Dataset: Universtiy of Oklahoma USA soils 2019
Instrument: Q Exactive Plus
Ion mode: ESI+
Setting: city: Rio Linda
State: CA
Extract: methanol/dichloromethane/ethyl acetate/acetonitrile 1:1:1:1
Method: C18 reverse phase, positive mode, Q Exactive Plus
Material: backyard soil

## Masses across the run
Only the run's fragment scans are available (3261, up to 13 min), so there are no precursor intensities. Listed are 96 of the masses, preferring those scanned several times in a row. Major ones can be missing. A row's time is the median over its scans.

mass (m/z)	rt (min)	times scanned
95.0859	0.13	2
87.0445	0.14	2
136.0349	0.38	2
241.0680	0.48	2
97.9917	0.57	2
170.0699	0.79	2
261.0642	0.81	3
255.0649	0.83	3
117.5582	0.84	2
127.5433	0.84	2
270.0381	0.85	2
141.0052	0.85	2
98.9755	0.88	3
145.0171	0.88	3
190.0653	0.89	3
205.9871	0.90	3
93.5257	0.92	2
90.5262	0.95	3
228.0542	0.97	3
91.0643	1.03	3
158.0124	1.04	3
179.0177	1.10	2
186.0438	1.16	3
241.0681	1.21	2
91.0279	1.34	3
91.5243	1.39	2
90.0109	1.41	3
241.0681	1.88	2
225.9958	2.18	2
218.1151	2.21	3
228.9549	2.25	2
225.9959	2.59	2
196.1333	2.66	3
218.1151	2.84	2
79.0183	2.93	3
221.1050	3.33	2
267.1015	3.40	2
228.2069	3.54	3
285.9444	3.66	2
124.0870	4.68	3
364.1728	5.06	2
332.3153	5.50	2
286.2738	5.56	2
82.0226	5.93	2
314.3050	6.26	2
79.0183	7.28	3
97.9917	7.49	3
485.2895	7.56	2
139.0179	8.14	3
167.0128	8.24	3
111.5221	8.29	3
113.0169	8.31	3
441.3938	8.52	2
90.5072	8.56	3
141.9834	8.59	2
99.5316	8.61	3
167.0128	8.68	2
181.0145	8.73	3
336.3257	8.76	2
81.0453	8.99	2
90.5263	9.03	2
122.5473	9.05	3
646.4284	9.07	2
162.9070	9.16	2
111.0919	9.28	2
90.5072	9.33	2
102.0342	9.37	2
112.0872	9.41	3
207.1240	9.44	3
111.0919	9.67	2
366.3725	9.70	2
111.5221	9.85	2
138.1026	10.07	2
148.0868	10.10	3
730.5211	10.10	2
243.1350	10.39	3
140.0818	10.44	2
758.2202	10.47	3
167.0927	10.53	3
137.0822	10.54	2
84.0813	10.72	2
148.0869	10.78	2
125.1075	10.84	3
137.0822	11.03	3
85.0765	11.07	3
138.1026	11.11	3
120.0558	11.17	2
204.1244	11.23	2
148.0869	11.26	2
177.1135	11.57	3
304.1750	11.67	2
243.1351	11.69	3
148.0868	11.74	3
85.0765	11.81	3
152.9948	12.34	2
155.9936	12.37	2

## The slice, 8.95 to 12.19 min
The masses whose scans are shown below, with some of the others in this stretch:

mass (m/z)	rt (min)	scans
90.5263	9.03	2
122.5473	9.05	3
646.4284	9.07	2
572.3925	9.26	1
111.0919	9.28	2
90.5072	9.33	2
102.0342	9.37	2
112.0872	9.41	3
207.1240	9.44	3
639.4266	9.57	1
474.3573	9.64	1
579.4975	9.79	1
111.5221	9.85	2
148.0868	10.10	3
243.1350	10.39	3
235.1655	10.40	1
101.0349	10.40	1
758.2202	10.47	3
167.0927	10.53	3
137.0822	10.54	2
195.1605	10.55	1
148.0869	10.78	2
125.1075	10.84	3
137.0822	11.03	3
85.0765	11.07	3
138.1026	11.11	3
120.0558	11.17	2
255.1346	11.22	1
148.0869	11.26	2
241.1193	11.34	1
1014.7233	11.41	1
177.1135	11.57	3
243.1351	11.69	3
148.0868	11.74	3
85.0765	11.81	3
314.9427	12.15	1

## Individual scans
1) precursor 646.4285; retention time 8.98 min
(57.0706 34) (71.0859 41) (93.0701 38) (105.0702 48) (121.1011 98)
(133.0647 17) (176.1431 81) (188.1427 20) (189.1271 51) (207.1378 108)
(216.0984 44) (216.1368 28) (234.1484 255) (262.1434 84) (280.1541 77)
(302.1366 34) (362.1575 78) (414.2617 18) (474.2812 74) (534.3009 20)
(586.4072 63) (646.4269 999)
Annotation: Best ion formula, uncertain: C35H61NNaO8+. A better scan would help confirm this. Confidence 0.73.
Assigned peaks: 57.0706 = C4H9+ | 71.0859 = C5H11+ | 93.0701 = C7H9+ | 105.0702 = C8H9+ | 121.1011 = C9H13+ | 133.0647 = C9H9O+ | 176.1431 = C12H18N+ | 188.1427 = C13H18N+ | 189.1271 = C13H17O+ | 207.1378 = C13H19O2+ | 216.1368 = C12H19NNaO+ | 234.1484 = C14H20NO2+ | 302.1366 = C15H21NNaO4+ | 362.1575 = C17H25NNaO6+ | 414.2617 = C23H37NNaO4+ | 474.2812 = C25H41NNaO6+ | 586.4072 = C33H57NNaO6+ (loss of C2H4O2) | 646.4269 = precursor

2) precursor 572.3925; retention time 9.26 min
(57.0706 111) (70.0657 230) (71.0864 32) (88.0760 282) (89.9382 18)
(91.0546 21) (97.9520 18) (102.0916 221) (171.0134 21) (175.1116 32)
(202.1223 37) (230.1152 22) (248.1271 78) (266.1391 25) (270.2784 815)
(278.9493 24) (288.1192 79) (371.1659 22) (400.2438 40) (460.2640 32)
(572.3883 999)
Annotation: Fragments with one fitting formula: 88.0760 C4H10NO+, 70.0657 C4H8N+, 57.0706 C4H9+. Formula: undetermined. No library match.

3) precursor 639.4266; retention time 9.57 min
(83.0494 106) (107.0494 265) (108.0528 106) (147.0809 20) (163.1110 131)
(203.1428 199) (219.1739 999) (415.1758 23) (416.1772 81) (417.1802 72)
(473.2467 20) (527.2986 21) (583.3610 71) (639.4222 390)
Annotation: C39H59O7+; most likely C39H58O7 as [M+H]+. No structure assigned. Confidence 0.73.
Assigned peaks: 83.0494 = C5H7O+ | 107.0494 = C7H7O+ | 203.1428 = C14H19O+ | 219.1739 = C15H23O+ | 583.3610 = C35H51O7+ (loss of C4H8) | 639.4222 = precursor
Structure candidates for C39H58O7 [M+H]+, most likely first: CC(C)(C)c1cc(CCC(=O)OCC2(COC(=O)CCc3cc(C(C)(C)C)c(O)c(C(C)(C)C)c3)COC2)cc(C(C)(C)C)c1O 37% | not listed 63%

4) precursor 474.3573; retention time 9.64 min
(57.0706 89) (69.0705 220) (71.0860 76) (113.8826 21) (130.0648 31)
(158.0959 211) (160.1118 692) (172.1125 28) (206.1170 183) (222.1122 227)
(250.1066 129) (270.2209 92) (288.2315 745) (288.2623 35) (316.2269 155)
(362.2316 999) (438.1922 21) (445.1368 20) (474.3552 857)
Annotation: Candidate ion formulas, none certain: C29H48NO4+, score 0.88. Under C29H48NO4+: assigned product ions: 362.2316 C21H32NO4+, 316.2269 C20H30NO2+, 288.2315 C19H30NO+, 270.2209 C19H28N+, 250.1066 C13H16NO4+, 222.1122 C12H16NO3+, 206.1170 C12H16NO2+, 160.1118 C11H14N+, 158.0959 C11H12N+, 71.0860 C5H11+, 69.0705 C5H9+, 57.0706 C4H9+. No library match.

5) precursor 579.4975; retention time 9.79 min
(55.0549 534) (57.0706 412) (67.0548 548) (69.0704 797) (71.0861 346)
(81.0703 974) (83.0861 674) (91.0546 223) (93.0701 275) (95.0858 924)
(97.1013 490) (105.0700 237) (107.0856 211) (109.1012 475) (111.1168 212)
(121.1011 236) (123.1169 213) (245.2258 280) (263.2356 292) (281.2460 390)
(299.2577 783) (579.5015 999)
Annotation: Best ion formula, uncertain: C36H67O5+. A better scan would help confirm this. Confidence 0.74.
Assigned peaks: 55.0549 = C4H7+ | 57.0706 = C4H9+ | 67.0548 = C5H7+ | 69.0704 = C5H9+ | 71.0861 = C5H11+ | 81.0703 = C6H9+ | 83.0861 = C6H11+ | 91.0546 = C7H7+ | 93.0701 = C7H9+ | 95.0858 = C7H11+ | 97.1013 = C7H13+ | 105.0700 = C8H9+ | 107.0856 = C8H11+ | 109.1012 = C8H13+ | 111.1168 = C8H15+ | 121.1011 = C9H13+ | 123.1169 = C9H15+ | 245.2258 = C18H29+ | 299.2577 = C18H35O3+ | 579.5015 = precursor

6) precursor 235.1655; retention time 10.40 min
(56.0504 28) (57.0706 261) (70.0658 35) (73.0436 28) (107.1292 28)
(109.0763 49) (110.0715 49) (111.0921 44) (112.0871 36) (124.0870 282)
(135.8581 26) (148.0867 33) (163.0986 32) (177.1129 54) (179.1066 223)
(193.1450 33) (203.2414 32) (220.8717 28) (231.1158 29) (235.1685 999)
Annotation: Fragments with one fitting formula: 148.0867 C8H10N3+, 70.0658 C4H8N+, 57.0706 C4H9+, 56.0504 C3H6N+. Formula: undetermined. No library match.

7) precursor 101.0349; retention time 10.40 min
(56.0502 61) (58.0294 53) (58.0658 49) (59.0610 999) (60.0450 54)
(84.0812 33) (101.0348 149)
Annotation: C3H5N2O2+; most likely C3H4N2O2 as [M+H]+. No structure assigned. Some main peaks are unassigned, so the spectrum may be mixed.

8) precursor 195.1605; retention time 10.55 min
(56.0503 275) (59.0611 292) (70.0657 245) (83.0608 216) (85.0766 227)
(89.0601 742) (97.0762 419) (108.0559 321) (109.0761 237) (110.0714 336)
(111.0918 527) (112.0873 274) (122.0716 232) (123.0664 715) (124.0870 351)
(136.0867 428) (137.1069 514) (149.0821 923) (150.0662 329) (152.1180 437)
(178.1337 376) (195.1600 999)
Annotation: Best ion formula, uncertain: C10H19N4+. Confidence 0.75.
Assigned peaks: 56.0503 = C3H6N+ | 59.0611 = C2H7N2+ | 70.0657 = C4H8N+ | 83.0608 = C4H7N2+ | 85.0766 = C4H9N2+ | 97.0762 = C5H9N2+ (loss of C5H10N2) | 108.0559 = C5H6N3+ (loss of C5H13N) | 109.0761 = C6H9N2+ (loss of C4H10N2) | 110.0714 = C5H8N3+ (loss of C5H11N) | 111.0918 = C6H11N2+ (loss of C4H8N2) | 112.0873 = C5H10N3+ (loss of C5H9N) | 122.0716 = C6H8N3+ (loss of C4H11N) | 123.0664 = C5H7N4+ (loss of C5H12) | 124.0870 = C6H10N3+ (loss of C4H9N) | 136.0867 = C7H10N3+ (loss of C3H9N) | 137.1069 = C8H13N2+ (loss of C2H6N2) | 152.1180 = C8H14N3+ (loss of C2H5N) | 178.1337 = C10H16N3+ (loss of NH3) | 195.1600 = precursor

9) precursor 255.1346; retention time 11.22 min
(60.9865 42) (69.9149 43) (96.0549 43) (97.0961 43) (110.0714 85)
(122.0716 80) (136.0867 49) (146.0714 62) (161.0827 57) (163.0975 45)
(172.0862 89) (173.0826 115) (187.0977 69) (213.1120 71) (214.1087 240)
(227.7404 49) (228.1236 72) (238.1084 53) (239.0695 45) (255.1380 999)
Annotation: Mass differences fit NH3 to 238.1084, HCN to 228.1236. Formula: undetermined. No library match.

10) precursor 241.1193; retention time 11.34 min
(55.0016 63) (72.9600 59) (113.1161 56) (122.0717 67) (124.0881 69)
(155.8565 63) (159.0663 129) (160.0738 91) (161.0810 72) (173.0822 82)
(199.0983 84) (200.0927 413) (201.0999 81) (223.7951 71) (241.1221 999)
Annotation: Candidate ion formulas, none certain: C11H17N2O4+, score 0.10. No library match.

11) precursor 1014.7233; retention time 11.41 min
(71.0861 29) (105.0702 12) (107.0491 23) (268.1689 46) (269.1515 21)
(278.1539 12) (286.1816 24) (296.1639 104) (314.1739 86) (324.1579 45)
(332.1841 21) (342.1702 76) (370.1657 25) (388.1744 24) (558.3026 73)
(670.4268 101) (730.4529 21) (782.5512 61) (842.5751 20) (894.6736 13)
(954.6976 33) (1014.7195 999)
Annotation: Fragments with one fitting formula: 105.0702 C8H9+, 71.0861 C5H11+. Formula: undetermined. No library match.

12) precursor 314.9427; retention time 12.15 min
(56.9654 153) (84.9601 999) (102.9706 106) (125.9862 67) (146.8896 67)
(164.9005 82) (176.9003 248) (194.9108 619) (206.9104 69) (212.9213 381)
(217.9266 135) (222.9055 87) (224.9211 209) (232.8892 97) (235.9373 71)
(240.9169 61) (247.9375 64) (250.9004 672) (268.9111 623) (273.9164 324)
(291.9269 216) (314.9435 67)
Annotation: Reads as inorganic or metal-containing ion. Confidence 0.80.

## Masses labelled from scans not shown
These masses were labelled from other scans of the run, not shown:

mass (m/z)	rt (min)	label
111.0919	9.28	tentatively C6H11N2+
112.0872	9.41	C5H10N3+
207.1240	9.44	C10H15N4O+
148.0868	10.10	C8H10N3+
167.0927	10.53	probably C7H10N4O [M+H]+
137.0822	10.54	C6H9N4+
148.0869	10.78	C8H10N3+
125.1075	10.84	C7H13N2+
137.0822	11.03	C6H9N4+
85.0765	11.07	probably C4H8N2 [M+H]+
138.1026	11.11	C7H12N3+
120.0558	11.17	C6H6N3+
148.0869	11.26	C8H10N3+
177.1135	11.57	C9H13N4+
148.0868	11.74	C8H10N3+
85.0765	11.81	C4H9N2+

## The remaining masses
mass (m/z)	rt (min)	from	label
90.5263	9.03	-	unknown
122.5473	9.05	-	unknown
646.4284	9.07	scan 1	tentatively C35H61NNaO8+
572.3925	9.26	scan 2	unknown
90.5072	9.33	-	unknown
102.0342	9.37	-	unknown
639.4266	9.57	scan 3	probably C39H58O7 [M+H]+
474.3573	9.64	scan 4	unknown
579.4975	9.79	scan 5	tentatively C36H67O5+
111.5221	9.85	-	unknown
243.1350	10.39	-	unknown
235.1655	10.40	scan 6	unknown
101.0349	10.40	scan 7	probably C3H4N2O2 [M+H]+ (the spectrum may be mixed)
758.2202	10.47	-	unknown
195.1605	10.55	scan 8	tentatively C10H19N4+
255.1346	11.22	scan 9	unknown
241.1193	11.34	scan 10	unknown
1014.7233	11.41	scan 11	unknown
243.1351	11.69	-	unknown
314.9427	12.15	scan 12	probably an inorganic or metal-containing ion